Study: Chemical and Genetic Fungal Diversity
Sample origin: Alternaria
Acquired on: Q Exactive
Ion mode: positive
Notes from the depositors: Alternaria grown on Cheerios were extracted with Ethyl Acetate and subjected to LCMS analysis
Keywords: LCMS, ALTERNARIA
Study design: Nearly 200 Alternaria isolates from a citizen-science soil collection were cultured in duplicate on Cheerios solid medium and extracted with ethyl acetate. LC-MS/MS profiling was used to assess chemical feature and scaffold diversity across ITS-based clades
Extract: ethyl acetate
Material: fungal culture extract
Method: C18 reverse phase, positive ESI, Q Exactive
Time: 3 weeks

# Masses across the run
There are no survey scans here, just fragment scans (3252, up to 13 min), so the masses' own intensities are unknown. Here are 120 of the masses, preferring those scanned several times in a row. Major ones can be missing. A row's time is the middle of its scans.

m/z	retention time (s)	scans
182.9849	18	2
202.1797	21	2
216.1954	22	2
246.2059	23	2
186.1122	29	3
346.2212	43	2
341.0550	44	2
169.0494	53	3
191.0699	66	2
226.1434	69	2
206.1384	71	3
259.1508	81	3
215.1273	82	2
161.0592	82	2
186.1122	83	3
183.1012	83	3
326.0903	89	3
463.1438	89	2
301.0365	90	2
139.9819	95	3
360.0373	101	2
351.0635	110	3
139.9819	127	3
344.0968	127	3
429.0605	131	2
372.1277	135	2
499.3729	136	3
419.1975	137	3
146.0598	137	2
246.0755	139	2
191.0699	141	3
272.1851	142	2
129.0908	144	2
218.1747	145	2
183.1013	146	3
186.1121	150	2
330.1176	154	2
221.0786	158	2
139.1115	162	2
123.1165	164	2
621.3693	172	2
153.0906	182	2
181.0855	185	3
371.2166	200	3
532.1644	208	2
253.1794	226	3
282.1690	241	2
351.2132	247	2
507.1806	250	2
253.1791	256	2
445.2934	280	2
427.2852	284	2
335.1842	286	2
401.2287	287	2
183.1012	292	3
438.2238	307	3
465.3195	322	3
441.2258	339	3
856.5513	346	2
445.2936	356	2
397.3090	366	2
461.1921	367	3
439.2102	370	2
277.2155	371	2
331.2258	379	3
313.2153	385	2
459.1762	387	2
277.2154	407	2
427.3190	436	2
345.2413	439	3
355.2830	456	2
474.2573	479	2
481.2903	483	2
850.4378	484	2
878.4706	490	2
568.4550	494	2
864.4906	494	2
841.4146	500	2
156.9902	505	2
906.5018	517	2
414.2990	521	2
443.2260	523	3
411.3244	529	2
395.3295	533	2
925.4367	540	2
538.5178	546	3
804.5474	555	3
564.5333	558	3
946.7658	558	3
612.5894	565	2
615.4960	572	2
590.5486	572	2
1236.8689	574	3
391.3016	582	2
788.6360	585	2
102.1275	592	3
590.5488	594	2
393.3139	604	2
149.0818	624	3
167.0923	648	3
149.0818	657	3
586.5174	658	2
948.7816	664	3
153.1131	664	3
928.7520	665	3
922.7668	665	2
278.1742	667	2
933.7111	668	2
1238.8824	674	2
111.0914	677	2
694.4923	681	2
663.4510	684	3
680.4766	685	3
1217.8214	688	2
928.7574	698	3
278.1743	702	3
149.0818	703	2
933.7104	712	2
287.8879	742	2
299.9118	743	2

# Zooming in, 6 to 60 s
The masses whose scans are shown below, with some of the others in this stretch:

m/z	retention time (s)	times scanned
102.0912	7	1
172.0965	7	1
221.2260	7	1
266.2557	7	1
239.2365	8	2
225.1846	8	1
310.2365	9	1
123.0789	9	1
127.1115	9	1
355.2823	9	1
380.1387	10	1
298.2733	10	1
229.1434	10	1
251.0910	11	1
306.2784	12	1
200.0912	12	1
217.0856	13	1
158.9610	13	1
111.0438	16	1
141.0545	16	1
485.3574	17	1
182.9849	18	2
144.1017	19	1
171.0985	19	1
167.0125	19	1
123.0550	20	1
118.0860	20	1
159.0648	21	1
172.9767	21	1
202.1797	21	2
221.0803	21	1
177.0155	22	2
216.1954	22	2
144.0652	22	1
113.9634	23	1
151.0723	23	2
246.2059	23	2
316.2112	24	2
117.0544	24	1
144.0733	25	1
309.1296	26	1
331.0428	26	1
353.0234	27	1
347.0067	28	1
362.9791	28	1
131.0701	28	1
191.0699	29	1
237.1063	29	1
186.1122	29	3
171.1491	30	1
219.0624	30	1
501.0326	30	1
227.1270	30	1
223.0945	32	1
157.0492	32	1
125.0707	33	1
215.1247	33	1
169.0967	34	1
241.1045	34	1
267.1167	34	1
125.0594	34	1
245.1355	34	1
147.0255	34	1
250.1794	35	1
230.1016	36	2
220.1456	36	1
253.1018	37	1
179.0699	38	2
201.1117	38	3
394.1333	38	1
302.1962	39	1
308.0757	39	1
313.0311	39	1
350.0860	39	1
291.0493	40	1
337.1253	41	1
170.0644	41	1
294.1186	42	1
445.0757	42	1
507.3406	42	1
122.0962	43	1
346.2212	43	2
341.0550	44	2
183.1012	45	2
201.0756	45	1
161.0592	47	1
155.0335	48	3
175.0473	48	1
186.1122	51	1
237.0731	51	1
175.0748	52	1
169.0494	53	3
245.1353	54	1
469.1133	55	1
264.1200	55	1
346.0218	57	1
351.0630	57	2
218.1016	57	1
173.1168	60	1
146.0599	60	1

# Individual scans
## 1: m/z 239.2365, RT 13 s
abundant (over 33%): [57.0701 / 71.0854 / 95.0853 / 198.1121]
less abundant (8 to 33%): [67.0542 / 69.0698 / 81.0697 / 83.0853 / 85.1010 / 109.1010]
The ion is C16H31O+. Confidence 1.00.
Fragment ions:
- 57.0701 = C4H9+
- 67.0542 = C5H7+
- 69.0698 = C5H9+
- 71.0854 = C5H11+
- 81.0697 = C6H9+
- 83.0853 = C6H11+
- 85.1010 = C6H13+
- 95.0853 = C7H11+
- 109.1010 = C8H13+

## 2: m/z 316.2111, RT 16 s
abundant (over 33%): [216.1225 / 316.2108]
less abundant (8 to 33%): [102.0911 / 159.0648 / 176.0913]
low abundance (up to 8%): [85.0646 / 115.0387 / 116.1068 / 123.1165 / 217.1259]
Tentatively COC(=O)CCC(=O)OCCN1C(C)(C)CC(O)CC1(C)C (C16H29NO5, [M+H]+). Confidence 0.65.
Fragment ions:
- 85.0646 = C5H9O+
- 102.0911 = C5H12NO+
- 115.0387 = C5H7O3+
- 116.1068 = C6H14NO+
- 123.1165 = C9H15+
- 159.0648 = C7H11O4+
- 176.0913 = C7H14NO4+
- 216.1225 = C10H18NO4+
- 316.2108 = C16H30NO5+ precursor
Structure candidates for C16H29NO5 [M+H]+, most likely first:
- COC(=O)CCC(=O)OCCN1C(C)(C)CC(O)CC1(C)C: 65%
- C=C(CC(=O)OC)OOCCN1C(C)(C)CC(O)CC1(C)C: 6%
- COC(=O)CCC(=O)OCCN1C(C)(C)CCC(O)C1(C)C: 3%
- something else: 26%

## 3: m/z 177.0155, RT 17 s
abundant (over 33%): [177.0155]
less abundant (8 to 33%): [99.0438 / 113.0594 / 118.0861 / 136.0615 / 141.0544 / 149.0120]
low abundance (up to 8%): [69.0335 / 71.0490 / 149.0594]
By mass alone: 69.0335 C4H5O+.

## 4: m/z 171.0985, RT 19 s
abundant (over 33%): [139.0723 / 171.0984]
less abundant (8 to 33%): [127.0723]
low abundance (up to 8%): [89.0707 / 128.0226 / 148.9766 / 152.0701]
Likely 2-N-(methoxymethyl)-1,3,5-triazine-2,4,6-triamine, COCNc1nc(N)nc(N)n1 (C5H10N6O, [M+H]+). Confidence 0.71. Likely class: Triazines.
Fragment ions:
- 89.0707 = C3H9N2O+
- 171.0984 = C5H11N6O+ precursor
Structure candidates for C5H10N6O [M+H]+, most likely first:
- 2-N-(methoxymethyl)-1,3,5-triazine-2,4,6-triamine, COCNc1nc(N)nc(N)n1: 71%
- something else: 29%

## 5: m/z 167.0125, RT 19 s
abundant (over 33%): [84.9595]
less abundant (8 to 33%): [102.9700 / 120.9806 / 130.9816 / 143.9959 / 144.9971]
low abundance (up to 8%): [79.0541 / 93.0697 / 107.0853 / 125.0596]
Likely inorganic or metal-containing ion. This scan alone may not settle the call. Confidence 0.78.

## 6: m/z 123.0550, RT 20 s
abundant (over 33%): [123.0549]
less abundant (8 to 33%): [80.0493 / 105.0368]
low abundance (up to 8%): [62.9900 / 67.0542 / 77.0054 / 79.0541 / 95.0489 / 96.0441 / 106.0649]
[M+H]+ of C6H6N2O: Nicotinamide, NC(=O)c1cccnc1.

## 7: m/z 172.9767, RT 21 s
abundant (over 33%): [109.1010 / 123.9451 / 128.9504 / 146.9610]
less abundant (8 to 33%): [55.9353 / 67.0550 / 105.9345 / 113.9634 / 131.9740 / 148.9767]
Reads as iron adduct ion (FeC4H7NO3+). Confidence 0.95.

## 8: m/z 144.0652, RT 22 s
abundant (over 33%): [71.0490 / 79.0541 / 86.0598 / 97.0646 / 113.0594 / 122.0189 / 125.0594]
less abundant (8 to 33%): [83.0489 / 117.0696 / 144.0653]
The ion is C6H10NO3+.

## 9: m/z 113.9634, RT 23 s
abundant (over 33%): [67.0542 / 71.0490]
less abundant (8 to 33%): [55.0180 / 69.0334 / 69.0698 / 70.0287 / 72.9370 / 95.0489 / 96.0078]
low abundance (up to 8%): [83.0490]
Not annotated.

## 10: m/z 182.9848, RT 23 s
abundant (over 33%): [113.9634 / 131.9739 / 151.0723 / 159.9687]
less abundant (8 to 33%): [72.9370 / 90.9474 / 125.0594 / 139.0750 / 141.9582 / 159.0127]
Reads as iron adduct ion (FeC5H7N2O2+). This scan alone may not settle the call. Confidence 0.84.

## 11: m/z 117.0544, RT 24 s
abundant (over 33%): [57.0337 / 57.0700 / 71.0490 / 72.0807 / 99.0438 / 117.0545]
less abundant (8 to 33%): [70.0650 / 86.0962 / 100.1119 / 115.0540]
Precursor loses H2O to 99.0438, CH2O2 to 71.0490, C2H4O2 to 57.0337. By mass alone: 99.0438 C5H7O2+, 71.0490 C4H7O+, 57.0700 C4H9+, 57.0337 C3H5O+.

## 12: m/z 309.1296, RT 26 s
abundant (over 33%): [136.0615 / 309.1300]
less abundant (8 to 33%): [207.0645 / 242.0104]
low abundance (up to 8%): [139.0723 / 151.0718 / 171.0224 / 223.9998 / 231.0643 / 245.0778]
C12H17N6O4+; most likely C12H16N6O4 as [M+H]+. No structure assigned. This scan alone may not settle the call. Confidence 0.74.
Fragment ions:
- 136.0615 = C5H6N5+
- 231.0643 = C11H9N3O3+•
- 245.0778 = C10H9N6O2+
- 309.1300 = C12H17N6O4+ precursor
Structure candidates for C12H16N6O4 [M+H]+, most likely first:
- NECA, CCNC(=O)C1OC(n2cnc3c(N)ncnc32)C(O)C1O: 22%
- something else: 78%

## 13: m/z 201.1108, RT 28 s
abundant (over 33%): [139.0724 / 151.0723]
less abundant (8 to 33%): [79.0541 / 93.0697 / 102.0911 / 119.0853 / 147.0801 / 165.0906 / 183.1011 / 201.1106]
C10H17O4+; most likely C10H16O4 as [M+H]+. No structure assigned.

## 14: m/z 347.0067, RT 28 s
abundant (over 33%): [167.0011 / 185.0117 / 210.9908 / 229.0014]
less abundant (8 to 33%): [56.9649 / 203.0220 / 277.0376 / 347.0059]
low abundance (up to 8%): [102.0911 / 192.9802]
Candidate ion formulas, none certain: C10H13ClN2NaO6S+, score 0.17. By mass alone: 102.0911 C5H12NO+.

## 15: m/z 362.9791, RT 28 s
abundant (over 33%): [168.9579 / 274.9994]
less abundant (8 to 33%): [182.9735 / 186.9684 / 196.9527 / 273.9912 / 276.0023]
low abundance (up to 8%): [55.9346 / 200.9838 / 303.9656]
Likely inorganic or metal-containing ion. Confidence 0.80.

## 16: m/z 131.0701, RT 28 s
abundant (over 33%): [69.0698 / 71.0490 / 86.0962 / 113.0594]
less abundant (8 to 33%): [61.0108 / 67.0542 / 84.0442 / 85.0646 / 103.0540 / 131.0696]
Precursor loses H2O to 113.0594, CH2O2 to 85.0646, C2H4O2 to 71.0490, CH2O2 + H2O to 67.0542. By mass alone: 113.0594 C6H9O2+, 85.0646 C5H9O+, 84.0442 C4H6NO+, 71.0490 C4H7O+, 69.0698 C5H9+, 67.0542 C5H7+.

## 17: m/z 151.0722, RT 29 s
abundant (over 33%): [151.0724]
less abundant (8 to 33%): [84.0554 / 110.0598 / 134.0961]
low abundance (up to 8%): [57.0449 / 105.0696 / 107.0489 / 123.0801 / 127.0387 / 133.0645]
By mass alone: 110.0598 C6H8NO+, 107.0489 C7H7O+, 84.0554 C3H6N3+, 57.0449 C2H5N2+.

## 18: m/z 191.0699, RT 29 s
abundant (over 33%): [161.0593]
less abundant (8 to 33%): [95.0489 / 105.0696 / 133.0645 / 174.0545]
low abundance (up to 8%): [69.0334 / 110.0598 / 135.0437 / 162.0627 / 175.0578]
The ion is C11H11O3+. Possibly formed in the source. Confidence 0.99.
Fragment ions:
- 69.0334 = C4H5O+
- 95.0489 = C6H7O+
- 105.0696 = C8H9+
- 133.0645 = C9H9O+
- 135.0437 = C8H7O2+
- 161.0593 = C10H9O2+

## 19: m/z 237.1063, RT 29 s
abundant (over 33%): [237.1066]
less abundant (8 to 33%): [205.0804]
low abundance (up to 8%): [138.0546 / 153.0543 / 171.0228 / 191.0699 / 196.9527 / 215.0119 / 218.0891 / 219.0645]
Precursor loses CH4O to 205.0804.

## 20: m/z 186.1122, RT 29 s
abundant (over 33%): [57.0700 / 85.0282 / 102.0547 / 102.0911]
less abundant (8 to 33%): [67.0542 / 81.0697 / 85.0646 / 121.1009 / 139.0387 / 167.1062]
C9H16NO3+; most likely C9H15NO3 as [M+H]+. No structure assigned. Confidence 0.82.
Fragment ions:
- 57.0700 = C4H9+
- 67.0542 = C5H7+
- 81.0697 = C6H9+
- 85.0282 = C4H5O2+
- 85.0646 = C5H9O+
- 102.0547 = C4H8NO2+
- 102.0911 = C5H12NO+
Structure candidates for C9H15NO3 [M+H]+, most likely first:
- CC(=O)CC(=O)NC(=O)CC(C)C (in silico): 7%
- 2-methyl-N-(3-oxobutanoyl)butanamide, CCC(C)C(=O)NC(=O)CC(C)=O: 6%
- N-(3-oxobutanoyl)pentanamide, CCCCC(=O)NC(=O)CC(C)=O: 4%
- something else: 83%

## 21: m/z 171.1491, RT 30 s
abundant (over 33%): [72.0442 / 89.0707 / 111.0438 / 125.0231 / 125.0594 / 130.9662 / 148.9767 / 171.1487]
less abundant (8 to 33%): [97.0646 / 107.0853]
Best ion formula, uncertain: C9H19N2O+. This scan alone may not settle the call. Some main peaks are unassigned, so the spectrum may be mixed.

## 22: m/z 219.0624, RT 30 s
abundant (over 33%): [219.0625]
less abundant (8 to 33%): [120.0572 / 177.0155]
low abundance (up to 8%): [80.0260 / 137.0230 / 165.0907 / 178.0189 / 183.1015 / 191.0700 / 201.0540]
C10H12NaO4+; most likely C10H12O4 as [M+Na]+. No structure assigned. Confidence 0.80.
Fragment ions:
- 80.0260 = C5H4O+•
- 120.0572 = C8H8O+•
- 137.0230 = C7H5O3+
- 177.0155 = C7H6NaO4+
- 219.0625 = C10H12NaO4+ precursor

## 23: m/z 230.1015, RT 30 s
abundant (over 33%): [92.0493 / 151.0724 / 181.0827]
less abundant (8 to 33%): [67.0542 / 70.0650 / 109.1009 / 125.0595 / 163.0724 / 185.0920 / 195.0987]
The ion is C10H16NO5+. This scan alone may not settle the call.

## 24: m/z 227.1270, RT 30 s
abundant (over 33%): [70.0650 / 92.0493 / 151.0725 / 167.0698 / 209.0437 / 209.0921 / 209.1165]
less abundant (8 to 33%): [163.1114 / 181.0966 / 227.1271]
Precursor loses H2O to 209.1165, CH2O2 + H2O to 163.1114. By mass alone: 163.1114 C11H15O+, 92.0493 C6H6N+, 70.0650 C4H8N+.

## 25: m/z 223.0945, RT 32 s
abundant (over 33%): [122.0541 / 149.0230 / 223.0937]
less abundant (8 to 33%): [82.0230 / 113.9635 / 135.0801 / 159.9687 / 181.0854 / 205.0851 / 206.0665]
Precursor loses H2O to 205.0851. By mass alone: 135.0801 C9H11O+.

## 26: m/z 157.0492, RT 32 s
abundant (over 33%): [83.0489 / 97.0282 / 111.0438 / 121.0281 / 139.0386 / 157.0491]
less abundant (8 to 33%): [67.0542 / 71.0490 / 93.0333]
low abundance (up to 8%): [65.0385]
The ion is C7H9O4+. Confidence 1.00.
Fragment ions:
- 65.0385 = C5H5+
- 67.0542 = C5H7+
- 71.0490 = C4H7O+
- 83.0489 = C5H7O+
- 93.0333 = C6H5O+
- 97.0282 = C5H5O2+
- 111.0438 = C6H7O2+
- 121.0281 = C7H5O2+
- 139.0386 = C7H7O3+
- 157.0491 = C7H9O4+ precursor

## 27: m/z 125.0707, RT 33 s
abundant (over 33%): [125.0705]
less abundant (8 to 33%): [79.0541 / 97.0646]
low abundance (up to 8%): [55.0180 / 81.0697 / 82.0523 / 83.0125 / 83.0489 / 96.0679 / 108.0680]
C6H9N2O+; most likely C6H8N2O as [M+H]+. No structure assigned.

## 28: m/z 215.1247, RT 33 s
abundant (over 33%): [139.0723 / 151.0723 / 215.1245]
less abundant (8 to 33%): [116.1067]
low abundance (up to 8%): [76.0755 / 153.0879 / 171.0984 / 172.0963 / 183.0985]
Tentatively 2-N,4-N-bis(methoxymethyl)-1,3,5-triazine-2,4,6-triamine, COCNc1nc(N)nc(NCOC)n1 (C7H14N6O2, [M+H]+). Confidence 0.67. Likely class: Triazines.
Fragment ions:
- 76.0755 = C3H10NO+
- 183.0985 = C6H11N6O+
- 215.1245 = C7H15N6O2+ precursor
Structure candidates for C7H14N6O2 [M+H]+, most likely first:
- 2-N,4-N-bis(methoxymethyl)-1,3,5-triazine-2,4,6-triamine, COCNc1nc(N)nc(NCOC)n1: 67%
- 2-N,2-N-bis(methoxymethyl)-1,3,5-triazine-2,4,6-triamine, COCN(COC)c1nc(N)nc(N)n1: 10%
- something else: 23%

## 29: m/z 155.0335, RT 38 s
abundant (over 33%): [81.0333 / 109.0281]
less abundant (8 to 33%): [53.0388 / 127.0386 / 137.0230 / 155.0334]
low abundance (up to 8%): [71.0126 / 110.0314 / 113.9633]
The ion is C7H7O4+. Confidence 1.00.
Fragment ions:
- 53.0388 = C4H5+
- 71.0126 = C3H3O2+
- 81.0333 = C5H5O+
- 109.0281 = C6H5O2+
- 127.0386 = C6H7O3+
- 137.0230 = C7H5O3+
- 155.0334 = C7H7O4+ precursor

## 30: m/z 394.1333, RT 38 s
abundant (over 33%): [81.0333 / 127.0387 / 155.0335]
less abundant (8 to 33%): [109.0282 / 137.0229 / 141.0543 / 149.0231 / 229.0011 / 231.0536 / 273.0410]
C15H24NO11+; most likely C15H20O11 as [M+NH4]+. No structure assigned. Confidence 0.96.
Fragment ions:
- 81.0333 = C5H5O+
- 109.0282 = C6H5O2+
- 127.0387 = C6H7O3+
- 137.0229 = C7H5O3+
- 141.0543 = C7H9O3+
- 149.0231 = C8H5O3+
- 155.0335 = C7H7O4+

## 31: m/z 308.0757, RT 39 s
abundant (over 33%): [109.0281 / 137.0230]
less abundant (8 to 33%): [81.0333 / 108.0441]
The ion is C14H14NO7+. Confidence 0.99.
Fragment ions:
- 81.0333 = C5H5O+
- 108.0441 = C6H6NO+
- 109.0281 = C6H5O2+
- 137.0230 = C7H5O3+

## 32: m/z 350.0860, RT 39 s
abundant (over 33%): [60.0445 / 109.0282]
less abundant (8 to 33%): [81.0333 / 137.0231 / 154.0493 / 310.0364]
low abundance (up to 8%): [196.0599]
Best ion formula, uncertain: C16H16NO8+. Confidence 0.51.
Fragment ions:
- 60.0445 = C2H6NO+
- 81.0333 = C5H5O+
- 109.0282 = C6H5O2+
- 137.0231 = C7H5O3+
- 154.0493 = C7H8NO3+
- 196.0599 = C9H10NO4+

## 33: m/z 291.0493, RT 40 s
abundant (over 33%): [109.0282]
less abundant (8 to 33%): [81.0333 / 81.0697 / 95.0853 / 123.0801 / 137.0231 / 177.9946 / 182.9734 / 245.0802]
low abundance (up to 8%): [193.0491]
The ion is C14H11O7+. Confidence 0.93.
Fragment ions:
- 81.0333 = C5H5O+
- 109.0282 = C6H5O2+
- 137.0231 = C7H5O3+
- 193.0491 = C10H9O4+

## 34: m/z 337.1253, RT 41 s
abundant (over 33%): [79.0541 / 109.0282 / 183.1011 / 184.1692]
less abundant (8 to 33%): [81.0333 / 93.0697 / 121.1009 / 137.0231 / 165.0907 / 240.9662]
Best ion formula, uncertain: C17H21O7+. Confidence 0.56.
Fragment ions:
- 79.0541 = C6H7+
- 81.0333 = C5H5O+
- 93.0697 = C7H9+
- 109.0282 = C6H5O2+
- 137.0231 = C7H5O3+
- 165.0907 = C10H13O2+
- 183.1011 = C10H15O3+

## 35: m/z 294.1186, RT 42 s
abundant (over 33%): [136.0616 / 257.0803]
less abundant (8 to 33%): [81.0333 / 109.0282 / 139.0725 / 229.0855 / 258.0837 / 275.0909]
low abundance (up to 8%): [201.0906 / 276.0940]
Best ion formula, uncertain: C12H16N5O4+.

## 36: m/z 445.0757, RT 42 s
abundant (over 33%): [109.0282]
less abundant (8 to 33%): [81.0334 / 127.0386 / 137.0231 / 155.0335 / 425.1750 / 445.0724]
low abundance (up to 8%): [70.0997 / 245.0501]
The ion is best explained as C21H17O11+.
Fragment ions:
- 81.0334 = C5H5O+
- 109.0282 = C6H5O2+
- 127.0386 = C6H7O3+
- 137.0231 = C7H5O3+
- 155.0335 = C7H7O4+
- 445.0724 = C21H17O11+ precursor

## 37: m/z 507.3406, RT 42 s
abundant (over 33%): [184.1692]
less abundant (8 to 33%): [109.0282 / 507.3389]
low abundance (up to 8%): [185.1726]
Candidate ion formulas, none certain: C28H47N2O6+, score 0.51. Assuming C28H47N2O6+: assigned product ions: 184.1692 C11H22NO+, 109.0282 C6H5O2+.

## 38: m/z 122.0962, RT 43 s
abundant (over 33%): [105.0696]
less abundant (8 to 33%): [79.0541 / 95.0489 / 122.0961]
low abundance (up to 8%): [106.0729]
The ion is C8H12N+. Confidence 1.00. Likely class: Benzene and substituted derivatives.
Fragment ions:
- 79.0541 = C6H7+
- 105.0696 = C8H9+
- 122.0961 = C8H12N+ precursor

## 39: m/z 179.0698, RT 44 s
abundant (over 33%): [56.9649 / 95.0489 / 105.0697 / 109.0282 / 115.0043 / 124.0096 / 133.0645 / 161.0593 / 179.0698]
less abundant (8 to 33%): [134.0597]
C10H11O3+; most likely C10H10O3 as [M+H]+. No structure assigned. Confidence 0.84.
Fragment ions:
- 95.0489 = C6H7O+
- 105.0697 = C8H9+
- 109.0282 = C6H5O2+
- 133.0645 = C9H9O+
- 161.0593 = C10H9O2+
- 179.0698 = C10H11O3+ precursor

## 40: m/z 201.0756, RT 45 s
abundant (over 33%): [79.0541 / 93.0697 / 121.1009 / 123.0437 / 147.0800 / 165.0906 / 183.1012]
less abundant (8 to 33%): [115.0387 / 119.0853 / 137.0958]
Best ion formula, uncertain: C9H13O5+. This scan alone may not settle the call.

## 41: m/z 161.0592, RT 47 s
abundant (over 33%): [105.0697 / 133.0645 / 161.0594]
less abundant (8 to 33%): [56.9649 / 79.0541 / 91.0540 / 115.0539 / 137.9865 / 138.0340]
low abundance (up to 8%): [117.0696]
The ion is C10H9O2+. Confidence 1.00.
Fragment ions:
- 79.0541 = C6H7+
- 91.0540 = C7H7+
- 105.0697 = C8H9+
- 115.0539 = C9H7+
- 117.0696 = C9H9+
- 133.0645 = C9H9O+
- 161.0594 = C10H9O2+ precursor

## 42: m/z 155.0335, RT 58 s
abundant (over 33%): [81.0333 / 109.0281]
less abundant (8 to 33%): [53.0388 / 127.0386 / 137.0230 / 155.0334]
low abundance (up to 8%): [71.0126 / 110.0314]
The ion is C7H7O4+. Confidence 1.00.
Fragment ions:
- 53.0388 = C4H5+
- 71.0126 = C3H3O2+
- 81.0333 = C5H5O+
- 109.0281 = C6H5O2+
- 127.0386 = C6H7O3+
- 137.0230 = C7H5O3+
- 155.0334 = C7H7O4+ precursor

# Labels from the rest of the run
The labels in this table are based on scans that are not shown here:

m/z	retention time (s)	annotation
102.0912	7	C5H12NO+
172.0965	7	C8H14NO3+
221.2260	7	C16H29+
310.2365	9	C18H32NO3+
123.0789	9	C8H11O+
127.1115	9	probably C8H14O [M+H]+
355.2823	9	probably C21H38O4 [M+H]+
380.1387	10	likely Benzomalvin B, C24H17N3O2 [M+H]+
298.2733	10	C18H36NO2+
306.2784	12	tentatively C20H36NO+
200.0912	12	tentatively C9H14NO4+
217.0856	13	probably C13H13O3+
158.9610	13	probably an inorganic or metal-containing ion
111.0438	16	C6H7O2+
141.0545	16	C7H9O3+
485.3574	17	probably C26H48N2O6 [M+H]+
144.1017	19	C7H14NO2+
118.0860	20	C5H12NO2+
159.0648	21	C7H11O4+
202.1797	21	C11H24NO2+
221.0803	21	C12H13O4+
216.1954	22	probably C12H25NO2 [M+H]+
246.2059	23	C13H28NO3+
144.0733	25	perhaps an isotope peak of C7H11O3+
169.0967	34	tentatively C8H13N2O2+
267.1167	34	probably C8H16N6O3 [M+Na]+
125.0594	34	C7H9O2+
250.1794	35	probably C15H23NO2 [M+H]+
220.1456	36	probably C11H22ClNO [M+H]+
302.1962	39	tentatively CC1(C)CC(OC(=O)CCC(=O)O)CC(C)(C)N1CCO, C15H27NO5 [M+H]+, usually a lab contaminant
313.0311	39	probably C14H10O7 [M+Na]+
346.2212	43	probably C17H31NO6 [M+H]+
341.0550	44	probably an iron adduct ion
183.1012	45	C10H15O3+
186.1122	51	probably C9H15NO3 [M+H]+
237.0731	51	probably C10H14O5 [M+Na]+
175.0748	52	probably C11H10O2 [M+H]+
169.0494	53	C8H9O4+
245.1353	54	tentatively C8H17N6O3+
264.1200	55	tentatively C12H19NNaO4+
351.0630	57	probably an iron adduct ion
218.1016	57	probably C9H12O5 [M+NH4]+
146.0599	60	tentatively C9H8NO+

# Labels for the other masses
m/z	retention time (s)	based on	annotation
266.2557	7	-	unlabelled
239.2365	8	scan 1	C16H31O+
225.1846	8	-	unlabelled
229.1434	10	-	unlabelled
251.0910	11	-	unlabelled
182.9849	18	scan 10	probably an iron adduct ion
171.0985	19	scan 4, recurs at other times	likely 2-N-(methoxymethyl)-1,3,5-triazine-2,4,6-triamine, C5H10N6O [M+H]+ (perhaps background, or a peak's tail)
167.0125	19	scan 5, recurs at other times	probably an inorganic or metal-containing ion (perhaps background, or a peak's tail)
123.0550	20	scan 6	likely Nicotinamide, C6H6N2O [M+H]+
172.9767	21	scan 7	probably an iron adduct ion
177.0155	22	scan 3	unlabelled
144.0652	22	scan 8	probably C6H10NO3+
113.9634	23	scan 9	unlabelled
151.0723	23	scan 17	unlabelled
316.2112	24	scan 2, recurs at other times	tentatively COC(=O)CCC(=O)OCCN1C(C)(C)CC(O)CC1(C)C, C16H29NO5 [M+H]+, usually a lab contaminant (perhaps background, or a peak's tail)
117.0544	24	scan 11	unlabelled
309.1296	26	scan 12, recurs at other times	probably C12H16N6O4 [M+H]+ (perhaps background, or a peak's tail)
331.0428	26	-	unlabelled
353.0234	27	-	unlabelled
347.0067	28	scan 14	unlabelled
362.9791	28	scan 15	probably an inorganic or metal-containing ion
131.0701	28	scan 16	unlabelled
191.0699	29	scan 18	C11H11O3+
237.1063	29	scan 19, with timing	probably [M+Na]+ of the molecule that gives 215.1247 (C7H14N6O2), usually a lab contaminant
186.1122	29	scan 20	probably C9H15NO3 [M+H]+
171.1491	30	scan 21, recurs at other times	tentatively C9H19N2O+ (the spectrum may be mixed) (perhaps background, or a peak's tail)
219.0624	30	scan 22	probably C10H12O4 [M+Na]+
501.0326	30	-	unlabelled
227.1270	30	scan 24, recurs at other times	unlabelled (perhaps background, or a peak's tail)
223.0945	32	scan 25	unlabelled
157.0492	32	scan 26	C7H9O4+
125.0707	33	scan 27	probably C6H8N2O [M+H]+
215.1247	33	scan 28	tentatively 2-N,4-N-bis(methoxymethyl)-1,3,5-triazine-2,4,6-triamine, C7H14N6O2 [M+H]+, usually a lab contaminant
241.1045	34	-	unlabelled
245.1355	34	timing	probably [M+H]+ of the molecule that gives 267.1167 (C8H16N6O3)
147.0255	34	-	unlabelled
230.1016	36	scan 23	probably C10H16NO5+
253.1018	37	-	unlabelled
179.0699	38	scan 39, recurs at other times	probably C10H10O3 [M+H]+ (perhaps background, or a peak's tail)
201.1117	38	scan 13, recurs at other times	probably C10H16O4 [M+H]+ (perhaps background, or a peak's tail)
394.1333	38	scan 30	probably C15H20O11 [M+NH4]+
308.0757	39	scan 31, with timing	probably [M+NH4]+ of the molecule that gives 313.0311 (C14H10O7)
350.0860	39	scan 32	tentatively C16H16NO8+
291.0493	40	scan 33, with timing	probably [M+H]+ of the molecule that gives 313.0311 (C14H10O7)
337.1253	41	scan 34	tentatively C17H21O7+
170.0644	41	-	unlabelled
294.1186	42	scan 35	tentatively C12H16N5O4+
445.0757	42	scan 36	C21H17O11+
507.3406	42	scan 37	unlabelled
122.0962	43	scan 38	C8H12N+
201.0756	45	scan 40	tentatively C9H13O5+
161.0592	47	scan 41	C10H9O2+
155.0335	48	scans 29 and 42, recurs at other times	C7H7O4+ (perhaps background, or a peak's tail)
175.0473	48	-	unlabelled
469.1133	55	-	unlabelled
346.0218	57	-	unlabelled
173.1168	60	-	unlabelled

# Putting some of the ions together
- At 33 s, 2 masses probably come from one molecule, tentatively 2-N,4-N-bis(methoxymethyl)-1,3,5-triazine-2,4,6-triamine (C7H14N6O2), usually a lab contaminant: 215.1247 [M+H]+ and 237.1063 [M+Na]+.
- At 34 s, 2 masses probably come from one molecule, C8H16N6O3: 267.1167 [M+Na]+ and 245.1355 [M+H]+.
- At 39 s, 3 masses probably come from one molecule, C14H10O7: 313.0311 [M+Na]+, 291.0493 [M+H]+ and 308.0757 [M+NH4]+.